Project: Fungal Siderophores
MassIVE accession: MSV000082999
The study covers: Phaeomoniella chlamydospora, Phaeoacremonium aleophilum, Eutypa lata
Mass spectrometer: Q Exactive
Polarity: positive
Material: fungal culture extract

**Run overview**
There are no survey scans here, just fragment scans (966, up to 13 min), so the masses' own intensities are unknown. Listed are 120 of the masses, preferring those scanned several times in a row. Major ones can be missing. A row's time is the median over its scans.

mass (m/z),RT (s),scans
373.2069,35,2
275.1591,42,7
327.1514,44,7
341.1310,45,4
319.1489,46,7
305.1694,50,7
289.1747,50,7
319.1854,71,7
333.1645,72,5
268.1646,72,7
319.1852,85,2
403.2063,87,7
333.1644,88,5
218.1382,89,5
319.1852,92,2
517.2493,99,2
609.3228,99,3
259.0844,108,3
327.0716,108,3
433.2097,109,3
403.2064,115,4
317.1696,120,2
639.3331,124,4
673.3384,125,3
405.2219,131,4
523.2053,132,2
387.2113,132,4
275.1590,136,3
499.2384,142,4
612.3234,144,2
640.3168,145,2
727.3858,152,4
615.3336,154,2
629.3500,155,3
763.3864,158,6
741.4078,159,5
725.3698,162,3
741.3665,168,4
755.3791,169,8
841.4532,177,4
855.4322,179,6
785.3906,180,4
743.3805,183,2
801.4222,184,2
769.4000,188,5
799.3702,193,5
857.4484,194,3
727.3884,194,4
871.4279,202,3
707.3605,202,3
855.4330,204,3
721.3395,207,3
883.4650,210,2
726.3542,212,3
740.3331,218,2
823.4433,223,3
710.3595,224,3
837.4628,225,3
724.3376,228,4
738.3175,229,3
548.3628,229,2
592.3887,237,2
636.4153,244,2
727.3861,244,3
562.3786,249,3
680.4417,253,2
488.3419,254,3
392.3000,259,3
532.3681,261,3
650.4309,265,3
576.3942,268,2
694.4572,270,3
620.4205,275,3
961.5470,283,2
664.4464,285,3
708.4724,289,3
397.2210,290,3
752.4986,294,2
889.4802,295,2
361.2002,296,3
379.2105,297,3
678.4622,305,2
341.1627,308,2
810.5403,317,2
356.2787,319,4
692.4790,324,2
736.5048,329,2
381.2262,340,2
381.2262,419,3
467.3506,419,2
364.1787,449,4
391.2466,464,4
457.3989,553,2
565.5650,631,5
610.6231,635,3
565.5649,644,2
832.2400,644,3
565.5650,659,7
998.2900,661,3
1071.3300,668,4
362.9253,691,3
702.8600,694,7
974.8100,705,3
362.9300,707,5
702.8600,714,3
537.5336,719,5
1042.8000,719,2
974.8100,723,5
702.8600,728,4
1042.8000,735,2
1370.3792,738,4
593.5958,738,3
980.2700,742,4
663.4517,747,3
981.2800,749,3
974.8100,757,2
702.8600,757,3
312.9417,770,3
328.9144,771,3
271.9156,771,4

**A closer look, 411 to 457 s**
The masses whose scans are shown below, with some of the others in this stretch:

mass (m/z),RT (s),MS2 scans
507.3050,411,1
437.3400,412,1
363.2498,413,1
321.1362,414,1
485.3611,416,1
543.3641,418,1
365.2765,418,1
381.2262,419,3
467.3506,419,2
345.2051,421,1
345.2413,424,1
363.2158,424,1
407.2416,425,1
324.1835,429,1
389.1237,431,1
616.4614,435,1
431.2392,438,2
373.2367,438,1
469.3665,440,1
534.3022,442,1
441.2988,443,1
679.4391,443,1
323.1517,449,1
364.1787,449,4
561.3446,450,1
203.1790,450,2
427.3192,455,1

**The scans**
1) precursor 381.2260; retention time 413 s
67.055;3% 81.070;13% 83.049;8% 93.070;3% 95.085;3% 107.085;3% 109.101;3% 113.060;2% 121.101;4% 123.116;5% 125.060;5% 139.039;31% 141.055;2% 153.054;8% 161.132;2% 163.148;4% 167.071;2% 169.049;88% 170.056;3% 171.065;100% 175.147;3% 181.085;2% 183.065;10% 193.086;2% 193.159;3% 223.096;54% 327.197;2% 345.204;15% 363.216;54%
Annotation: Composition C21H33O6+; not identified further. Estimated probability 0.93.
Peak assignments: 81.070 C6H9+ | 83.049 C5H7O+ | 123.116 C9H15+ | 125.060 C7H9O2+ | 139.039 C7H7O3+ | 153.054 C8H9O3+ | 169.049 C8H9O4+ | 171.065 C8H11O4+ | 183.065 C9H11O4+ | 223.096 C12H15O4+ | 345.204 C21H29O4+ loss of 2 H2O | 363.216 C21H31O5+ loss of H2O

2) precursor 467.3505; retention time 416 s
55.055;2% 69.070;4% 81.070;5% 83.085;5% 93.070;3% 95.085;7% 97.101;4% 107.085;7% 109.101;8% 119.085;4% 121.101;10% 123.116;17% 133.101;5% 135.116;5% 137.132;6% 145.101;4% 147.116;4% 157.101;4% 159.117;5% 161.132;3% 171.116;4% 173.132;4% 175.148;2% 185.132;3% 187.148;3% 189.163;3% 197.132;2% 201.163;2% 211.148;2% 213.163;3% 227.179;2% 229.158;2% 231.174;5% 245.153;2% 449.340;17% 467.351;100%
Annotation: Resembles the [M+H-H2O]+ spectrum of enoxolone (CC1(C(=O)O)CCC2(C)CCC3(C)C(=CC(=O)C4C5(C)CCC(O)C(C)(C)C5CCC43C)C2C1, m/z 453.3363); the precursor differs by +CH2. That gives C31H47O3+. The formula is firmer than the structure.
Peak assignments: 55.055 C4H7+ | 69.070 C5H9+ | 81.070 C6H9+ | 83.085 C6H11+ | 93.070 C7H9+ | 95.085 C7H11+ | 97.101 C7H13+ | 107.085 C8H11+ | 109.101 C8H13+ | 119.085 C9H11+ | 121.101 C9H13+ | 123.116 C9H15+ | 133.101 C10H13+ | 135.116 C10H15+ | 137.132 C10H17+ | 145.101 C11H13+ | 147.116 C11H15+ | 157.101 C12H13+ | 159.117 C12H15+ | 161.132 C12H17+ | 171.116 C13H15+ | 173.132 C13H17+ | 175.148 C13H19+ | 185.132 C14H17+ | 187.148 C14H19+ | 189.163 C14H21+ | 197.132 C15H17+ | 201.163 C15H21+ | 213.163 C16H21+ | 231.174 C16H23O+ | 449.340 C31H45O2+ loss of H2O | 467.351 C31H47O3+ precursor

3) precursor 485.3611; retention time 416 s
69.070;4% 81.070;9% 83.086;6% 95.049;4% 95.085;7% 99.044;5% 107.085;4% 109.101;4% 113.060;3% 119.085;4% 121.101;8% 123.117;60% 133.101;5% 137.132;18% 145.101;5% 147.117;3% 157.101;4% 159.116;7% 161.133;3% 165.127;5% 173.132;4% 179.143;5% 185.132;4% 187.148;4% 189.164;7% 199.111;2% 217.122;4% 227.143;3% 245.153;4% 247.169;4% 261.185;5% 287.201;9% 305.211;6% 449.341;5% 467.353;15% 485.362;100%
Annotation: Composition C31H49O4+; not identified further. Estimated probability 1.00.
Peak assignments: 69.070 C5H9+ | 81.070 C6H9+ | 83.086 C6H11+ | 95.049 C6H7O+ | 95.085 C7H11+ | 99.044 C5H7O2+ | 107.085 C8H11+ | 109.101 C8H13+ | 113.060 C6H9O2+ | 119.085 C9H11+ | 121.101 C9H13+ | 123.117 C9H15+ | 133.101 C10H13+ | 137.132 C10H17+ | 145.101 C11H13+ | 147.117 C11H15+ | 157.101 C12H13+ | 159.116 C12H15+ | 161.133 C12H17+ | 165.127 C11H17O+ | 173.132 C13H17+ | 179.143 C12H19O+ | 185.132 C14H17+ | 187.148 C14H19+ | 189.164 C14H21+ | 217.122 C14H17O2+ | 227.143 C16H19O+ | 245.153 C16H21O2+ | 247.169 C16H23O2+ | 261.185 C17H25O2+ | 287.201 C19H27O2+ | 305.211 C19H29O3+ | 449.341 C31H45O2+ loss of 2 H2O | 485.362 C31H49O4+ precursor

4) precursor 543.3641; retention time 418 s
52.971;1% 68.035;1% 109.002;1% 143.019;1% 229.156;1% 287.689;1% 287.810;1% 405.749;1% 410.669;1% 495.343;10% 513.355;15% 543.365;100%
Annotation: Ion formula probably C31H52NaO6+. Estimated probability 0.88.
Peak assignments: 229.156 C14H22NaO+ | 495.343 C30H48NaO4+ loss of CH4O2 | 513.355 C30H50NaO5+ loss of CH2O | 543.365 C31H52NaO6+ precursor

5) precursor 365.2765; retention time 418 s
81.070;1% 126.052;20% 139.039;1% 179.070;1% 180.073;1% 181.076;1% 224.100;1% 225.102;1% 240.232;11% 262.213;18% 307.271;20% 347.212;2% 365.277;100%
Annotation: Lauramidopropyl betaine, CCCCCCCCCCCC(=O)NCCC[N+](C)(C)CC(=O)[O-] or a close isomer (C19H38N2O3, [M+Na]+). Estimated probability 0.94. Class: Carboxylic acids and derivatives.
Peak assignments: 126.052 C4H9NNaO2+ | 240.232 C15H30NO+ | 262.213 C15H29NNaO+ | 307.271 C17H36N2NaO+ loss of C2H2O2 | 365.277 C19H38N2NaO3+ precursor

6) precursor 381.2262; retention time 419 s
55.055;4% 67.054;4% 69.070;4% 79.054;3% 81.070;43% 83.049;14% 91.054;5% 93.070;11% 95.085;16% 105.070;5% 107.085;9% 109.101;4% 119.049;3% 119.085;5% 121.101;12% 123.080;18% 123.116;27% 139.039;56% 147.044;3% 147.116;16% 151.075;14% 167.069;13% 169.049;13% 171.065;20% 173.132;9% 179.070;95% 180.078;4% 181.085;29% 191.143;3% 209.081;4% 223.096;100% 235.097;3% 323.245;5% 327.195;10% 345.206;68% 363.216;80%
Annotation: Composition C21H33O6+; not identified further. Estimated probability 0.97.
Peak assignments: 67.054 C5H7+ | 69.070 C5H9+ | 81.070 C6H9+ | 83.049 C5H7O+ | 91.054 C7H7+ | 93.070 C7H9+ | 95.085 C7H11+ | 105.070 C8H9+ | 107.085 C8H11+ | 109.101 C8H13+ | 119.085 C9H11+ | 121.101 C9H13+ | 123.080 C8H11O+ | 123.116 C9H15+ | 139.039 C7H7O3+ | 147.116 C11H15+ | 151.075 C9H11O2+ | 167.069 C9H11O3+ | 169.049 C8H9O4+ | 171.065 C8H11O4+ | 173.132 C13H17+ | 179.070 C10H11O3+ | 181.085 C10H13O3+ | 223.096 C12H15O4+ | 327.195 C21H27O3+ loss of 3 H2O | 345.206 C21H29O4+ loss of 2 H2O | 363.216 C21H31O5+ loss of H2O

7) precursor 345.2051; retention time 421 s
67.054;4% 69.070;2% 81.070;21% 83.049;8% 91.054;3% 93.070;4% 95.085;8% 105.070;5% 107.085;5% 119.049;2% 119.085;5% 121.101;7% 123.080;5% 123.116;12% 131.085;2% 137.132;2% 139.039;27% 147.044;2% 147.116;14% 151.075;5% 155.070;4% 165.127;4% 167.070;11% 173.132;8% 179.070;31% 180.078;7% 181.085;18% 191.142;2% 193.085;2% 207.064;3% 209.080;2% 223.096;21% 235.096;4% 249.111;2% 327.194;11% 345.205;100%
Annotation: Composition C21H29O4+; not identified further. Estimated probability 0.99.
Peak assignments: 67.054 C5H7+ | 69.070 C5H9+ | 81.070 C6H9+ | 83.049 C5H7O+ | 91.054 C7H7+ | 93.070 C7H9+ | 95.085 C7H11+ | 105.070 C8H9+ | 107.085 C8H11+ | 119.049 C8H7O+ | 119.085 C9H11+ | 121.101 C9H13+ | 123.080 C8H11O+ | 123.116 C9H15+ | 131.085 C10H11+ | 137.132 C10H17+ | 139.039 C7H7O3+ | 147.044 C9H7O2+ | 147.116 C11H15+ | 151.075 C9H11O2+ | 155.070 C8H11O3+ | 165.127 C11H17O+ | 167.070 C9H11O3+ | 173.132 C13H17+ | 179.070 C10H11O3+ | 180.078 C10H12O3+• | 181.085 C10H13O3+ | 191.142 C13H19O+ | 193.085 C11H13O3+ | 207.064 C11H11O4+ | 209.080 C11H13O4+ | 223.096 C12H15O4+ | 235.096 C13H15O4+ | 249.111 C14H17O4+ loss of C7H12 | 327.194 C21H27O3+ loss of H2O | 345.205 C21H29O4+ precursor

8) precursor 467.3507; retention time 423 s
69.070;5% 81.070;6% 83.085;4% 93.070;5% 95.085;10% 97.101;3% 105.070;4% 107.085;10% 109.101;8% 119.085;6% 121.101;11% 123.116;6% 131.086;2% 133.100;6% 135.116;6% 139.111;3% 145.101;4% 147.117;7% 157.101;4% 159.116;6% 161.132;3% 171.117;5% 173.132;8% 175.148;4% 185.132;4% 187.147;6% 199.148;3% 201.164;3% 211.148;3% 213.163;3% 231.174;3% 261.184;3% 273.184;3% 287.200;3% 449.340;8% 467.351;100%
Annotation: Composition C31H47O3+; not identified further. Estimated probability 1.00.
Peak assignments: 69.070 C5H9+ | 81.070 C6H9+ | 83.085 C6H11+ | 93.070 C7H9+ | 95.085 C7H11+ | 97.101 C7H13+ | 105.070 C8H9+ | 107.085 C8H11+ | 109.101 C8H13+ | 119.085 C9H11+ | 121.101 C9H13+ | 123.116 C9H15+ | 131.086 C10H11+ | 133.100 C10H13+ | 135.116 C10H15+ | 139.111 C9H15O+ | 145.101 C11H13+ | 147.117 C11H15+ | 157.101 C12H13+ | 159.116 C12H15+ | 161.132 C12H17+ | 171.117 C13H15+ | 173.132 C13H17+ | 175.148 C13H19+ | 185.132 C14H17+ | 187.147 C14H19+ | 199.148 C15H19+ | 201.164 C15H21+ | 211.148 C16H19+ | 213.163 C16H21+ | 231.174 C16H23O+ | 261.184 C17H25O2+ | 273.184 C18H25O2+ | 287.200 C19H27O2+ | 449.340 C31H45O2+ loss of H2O | 467.351 C31H47O3+ precursor

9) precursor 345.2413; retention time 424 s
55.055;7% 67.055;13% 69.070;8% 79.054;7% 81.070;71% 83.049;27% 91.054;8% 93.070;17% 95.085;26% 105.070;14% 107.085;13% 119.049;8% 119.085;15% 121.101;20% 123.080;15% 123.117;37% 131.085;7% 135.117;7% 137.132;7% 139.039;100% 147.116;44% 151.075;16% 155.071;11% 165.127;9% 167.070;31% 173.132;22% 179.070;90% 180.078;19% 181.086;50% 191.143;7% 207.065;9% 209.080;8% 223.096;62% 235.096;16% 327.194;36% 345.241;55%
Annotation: Composition C22H33O3+; not identified further. Estimated probability 1.00.
Peak assignments: 55.055 C4H7+ | 67.055 C5H7+ | 69.070 C5H9+ | 79.054 C6H7+ | 81.070 C6H9+ | 83.049 C5H7O+ | 91.054 C7H7+ | 93.070 C7H9+ | 95.085 C7H11+ | 105.070 C8H9+ | 107.085 C8H11+ | 119.049 C8H7O+ | 119.085 C9H11+ | 121.101 C9H13+ | 123.080 C8H11O+ | 123.117 C9H15+ | 131.085 C10H11+ | 135.117 C10H15+ | 137.132 C10H17+ | 139.039 C7H7O3+ | 147.116 C11H15+ | 151.075 C9H11O2+ | 155.071 C8H11O3+ | 165.127 C11H17O+ | 167.070 C9H11O3+ | 173.132 C13H17+ | 179.070 C10H11O3+ | 180.078 C10H12O3+• | 181.086 C10H13O3+ | 191.143 C13H19O+ | 345.241 C22H33O3+ precursor
Ranked candidates for C22H32O3 [M+H]+: Metenolone acetate, CC(=O)OC1CCC2C3CCC4CC(=O)C=C(C)C4(C)C3CCC12C (0.17) | other (0.83)

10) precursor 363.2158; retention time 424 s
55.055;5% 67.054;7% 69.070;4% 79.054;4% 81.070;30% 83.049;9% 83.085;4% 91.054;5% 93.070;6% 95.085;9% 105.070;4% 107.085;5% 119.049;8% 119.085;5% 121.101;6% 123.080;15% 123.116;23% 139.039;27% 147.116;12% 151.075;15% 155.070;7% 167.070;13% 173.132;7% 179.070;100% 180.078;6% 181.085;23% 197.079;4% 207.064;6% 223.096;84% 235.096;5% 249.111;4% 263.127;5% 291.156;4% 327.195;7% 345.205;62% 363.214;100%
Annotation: Composition C21H31O5+; not identified further. Estimated probability 0.99.
Peak assignments: 55.055 C4H7+ | 67.054 C5H7+ | 81.070 C6H9+ | 83.049 C5H7O+ | 83.085 C6H11+ | 91.054 C7H7+ | 93.070 C7H9+ | 95.085 C7H11+ | 105.070 C8H9+ | 107.085 C8H11+ | 119.049 C8H7O+ | 119.085 C9H11+ | 121.101 C9H13+ | 123.080 C8H11O+ | 123.116 C9H15+ | 139.039 C7H7O3+ | 147.116 C11H15+ | 151.075 C9H11O2+ | 155.070 C8H11O3+ | 167.070 C9H11O3+ | 173.132 C13H17+ | 179.070 C10H11O3+ | 181.085 C10H13O3+ | 207.064 C11H11O4+ | 223.096 C12H15O4+ | 235.096 C13H15O4+ | 263.127 C15H19O4+ | 327.195 C21H27O3+ loss of 2 H2O | 345.205 C21H29O4+ loss of H2O | 363.214 C21H31O5+ precursor

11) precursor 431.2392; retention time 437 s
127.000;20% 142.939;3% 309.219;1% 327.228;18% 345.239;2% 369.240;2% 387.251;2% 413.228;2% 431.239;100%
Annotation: C23H36NaO6+; most likely C23H36O6 as [M+Na]+. No structure assigned. Estimated probability 0.96. Class: Prenol lipids.
Peak assignments: 127.000 C3H4NaO4+ | 327.228 C20H32NaO2+ | 345.239 C20H34NaO3+ loss of C3H2O3 | 369.240 C22H34NaO3+ loss of CH2O3 | 387.251 C22H36NaO4+ loss of CO2 | 413.228 C23H34NaO5+ loss of H2O | 431.239 C23H36NaO6+ precursor
Ranked candidates for C23H36O6 [M+Na]+: CC1CCC2(C)C(COC(=O)CC(=O)O)=CCCC2C1(C)CCC1COC(O)C1 (0.10) | CC(=CCOC(=O)CC(=O)O)CCC1C(C)=CCC2C(C)(C)C(O)C(O)CC12C (in silico) (0.03) | other (0.87)

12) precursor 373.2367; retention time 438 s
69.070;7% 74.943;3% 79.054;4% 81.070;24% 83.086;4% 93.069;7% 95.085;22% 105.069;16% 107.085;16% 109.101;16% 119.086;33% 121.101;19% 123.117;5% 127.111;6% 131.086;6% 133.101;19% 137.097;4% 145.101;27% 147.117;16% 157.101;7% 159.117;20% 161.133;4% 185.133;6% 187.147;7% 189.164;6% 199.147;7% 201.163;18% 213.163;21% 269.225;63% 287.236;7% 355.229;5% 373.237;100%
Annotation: Composition C23H33O4+; not identified further. Estimated probability 0.99. Class: Prenol lipids.
Peak assignments: 69.070 C5H9+ | 79.054 C6H7+ | 81.070 C6H9+ | 83.086 C6H11+ | 93.069 C7H9+ | 95.085 C7H11+ | 105.069 C8H9+ | 107.085 C8H11+ | 109.101 C8H13+ | 119.086 C9H11+ | 121.101 C9H13+ | 123.117 C9H15+ | 127.111 C8H15O+ | 131.086 C10H11+ | 133.101 C10H13+ | 145.101 C11H13+ | 147.117 C11H15+ | 157.101 C12H13+ | 159.117 C12H15+ | 161.133 C12H17+ | 189.164 C14H21+ | 199.147 C15H19+ | 201.163 C15H21+ | 213.163 C16H21+ | 269.225 C20H29+ | 287.236 C20H31O+ loss of C3H2O3 | 373.237 C23H33O4+ precursor

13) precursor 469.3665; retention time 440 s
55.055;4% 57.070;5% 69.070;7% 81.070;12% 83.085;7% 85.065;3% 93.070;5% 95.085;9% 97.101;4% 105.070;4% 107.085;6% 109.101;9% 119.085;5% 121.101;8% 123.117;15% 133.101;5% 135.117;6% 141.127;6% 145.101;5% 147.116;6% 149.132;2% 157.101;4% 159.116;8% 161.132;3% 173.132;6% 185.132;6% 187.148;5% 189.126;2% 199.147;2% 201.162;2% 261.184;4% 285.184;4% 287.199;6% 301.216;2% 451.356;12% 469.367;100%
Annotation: Composition C31H49O3+; not identified further. Estimated probability 1.00.
Peak assignments: 55.055 C4H7+ | 57.070 C4H9+ | 69.070 C5H9+ | 81.070 C6H9+ | 83.085 C6H11+ | 85.065 C5H9O+ | 93.070 C7H9+ | 95.085 C7H11+ | 97.101 C7H13+ | 105.070 C8H9+ | 107.085 C8H11+ | 109.101 C8H13+ | 119.085 C9H11+ | 121.101 C9H13+ | 123.117 C9H15+ | 133.101 C10H13+ | 135.117 C10H15+ | 141.127 C9H17O+ | 145.101 C11H13+ | 147.116 C11H15+ | 149.132 C11H17+ | 157.101 C12H13+ | 159.116 C12H15+ | 161.132 C12H17+ | 173.132 C13H17+ | 185.132 C14H17+ | 187.148 C14H19+ | 189.126 C13H17O+ | 199.147 C15H19+ | 201.162 C15H21+ | 261.184 C17H25O2+ | 285.184 C19H25O2+ | 287.199 C19H27O2+ | 301.216 C20H29O2+ | 451.356 C31H47O2+ loss of H2O | 469.367 C31H49O3+ precursor

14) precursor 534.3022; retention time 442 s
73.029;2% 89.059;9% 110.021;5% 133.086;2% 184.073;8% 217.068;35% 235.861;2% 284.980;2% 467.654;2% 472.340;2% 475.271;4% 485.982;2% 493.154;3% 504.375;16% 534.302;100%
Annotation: Low-mass fragments fit 133.086 C6H13O3+, 89.059 C4H9O2+, 73.029 C3H5O2+. Often a marker: 89.059 (polyethylene glycol unit); isomers are possible. No confident formula. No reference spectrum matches.

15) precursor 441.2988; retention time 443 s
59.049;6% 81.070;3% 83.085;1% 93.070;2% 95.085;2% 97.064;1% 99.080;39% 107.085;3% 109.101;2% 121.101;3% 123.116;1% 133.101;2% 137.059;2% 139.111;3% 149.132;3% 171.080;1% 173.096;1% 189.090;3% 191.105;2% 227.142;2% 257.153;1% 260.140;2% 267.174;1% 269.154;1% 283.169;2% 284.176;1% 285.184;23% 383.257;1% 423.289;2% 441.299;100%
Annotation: Composition C28H41O4+; not identified further. Estimated probability 1.00.
Peak assignments: 59.049 C3H7O+ | 81.070 C6H9+ | 93.070 C7H9+ | 95.085 C7H11+ | 99.080 C6H11O+ | 107.085 C8H11+ | 109.101 C8H13+ | 121.101 C9H13+ | 133.101 C10H13+ | 137.059 C8H9O2+ | 139.111 C9H15O+ | 149.132 C11H17+ | 189.090 C12H13O2+ | 191.105 C12H15O2+ | 227.142 C16H19O+ | 283.169 C19H23O2+ | 285.184 C19H25O2+ | 423.289 C28H39O3+ loss of H2O | 441.299 C28H41O4+ precursor

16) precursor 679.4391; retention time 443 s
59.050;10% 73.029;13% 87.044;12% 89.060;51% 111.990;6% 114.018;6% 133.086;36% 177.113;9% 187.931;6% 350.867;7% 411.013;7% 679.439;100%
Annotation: Low-mass fragments fit 133.086 C6H13O3+, 114.018 C4H4NO3+, 89.060 C4H9O2+, 87.044 C4H7O2+, 73.029 C3H5O2+, 59.050 C3H7O+. Often a marker: 133.086 (polyethylene glycol unit), 89.060 (polyethylene glycol unit); isomers are possible. No confident formula. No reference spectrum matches.

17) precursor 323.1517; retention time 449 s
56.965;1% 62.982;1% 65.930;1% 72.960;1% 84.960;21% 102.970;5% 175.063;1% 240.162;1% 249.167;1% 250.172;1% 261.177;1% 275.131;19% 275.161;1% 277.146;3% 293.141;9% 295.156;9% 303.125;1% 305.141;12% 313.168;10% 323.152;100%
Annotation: Neutral losses: H2O to 305.141, CO to 295.156, CH2O to 293.141, CH2O2 to 277.146. No confident formula. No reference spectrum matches.

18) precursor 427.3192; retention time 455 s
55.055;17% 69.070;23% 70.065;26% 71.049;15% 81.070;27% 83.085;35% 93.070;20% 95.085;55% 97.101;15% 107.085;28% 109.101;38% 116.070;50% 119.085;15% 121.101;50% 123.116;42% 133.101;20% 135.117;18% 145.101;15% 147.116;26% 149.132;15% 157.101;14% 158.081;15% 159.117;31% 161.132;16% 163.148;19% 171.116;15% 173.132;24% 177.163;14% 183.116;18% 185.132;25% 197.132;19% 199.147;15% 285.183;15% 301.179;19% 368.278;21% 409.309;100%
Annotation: Neutral losses: H2O to 409.309. Low-mass fragments fit 173.132 C13H17+, 171.116 C13H15+, 163.148 C12H19+, 161.132 C12H17+, 159.117 C12H15+, 158.081 C7H12NO3+, 157.101 C12H13+, 149.132 C11H17+, 147.116 C11H15+, 145.101 C11H13+, 135.117 C10H15+, 133.101 C10H13+, 123.116 C9H15+, 121.101 C9H13+, 119.085 C9H11+, 116.070 C5H10NO2+, 109.101 C8H13+, 107.085 C8H11+, 97.101 C7H13+, 95.085 C7H11+, 93.070 C7H9+, 83.085 C6H11+, 81.070 C6H9+, 71.049 C4H7O+, 70.065 C4H8N+, 69.070 C5H9+, 55.055 C4H7+. Often a marker: 70.065 (proline immonium); isomers are possible. No confident formula. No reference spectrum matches.

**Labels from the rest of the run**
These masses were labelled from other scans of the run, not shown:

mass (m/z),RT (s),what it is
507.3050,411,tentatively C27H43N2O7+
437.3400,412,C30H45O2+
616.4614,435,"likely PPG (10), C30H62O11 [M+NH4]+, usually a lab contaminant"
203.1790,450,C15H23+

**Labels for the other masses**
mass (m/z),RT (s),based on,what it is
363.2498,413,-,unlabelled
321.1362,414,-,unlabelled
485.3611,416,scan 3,C31H49O4+
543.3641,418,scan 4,tentatively C31H52NaO6+
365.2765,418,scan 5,"Lauramidopropyl betaine or an isomer, C19H38N2O3 [M+Na]+, usually a lab contaminant"
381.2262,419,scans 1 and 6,C21H33O6+
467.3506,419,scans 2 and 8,C31H47O3+
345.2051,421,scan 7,C21H29O4+
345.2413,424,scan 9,C22H33O3+
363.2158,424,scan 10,C21H31O5+
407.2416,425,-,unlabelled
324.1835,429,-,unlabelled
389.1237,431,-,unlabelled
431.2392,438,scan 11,probably C23H36O6 [M+Na]+
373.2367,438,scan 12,C23H33O4+
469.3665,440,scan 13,C31H49O3+
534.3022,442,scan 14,unlabelled
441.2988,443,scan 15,C28H41O4+
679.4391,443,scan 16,unlabelled
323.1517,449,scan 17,unlabelled
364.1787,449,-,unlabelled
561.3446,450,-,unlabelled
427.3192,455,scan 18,unlabelled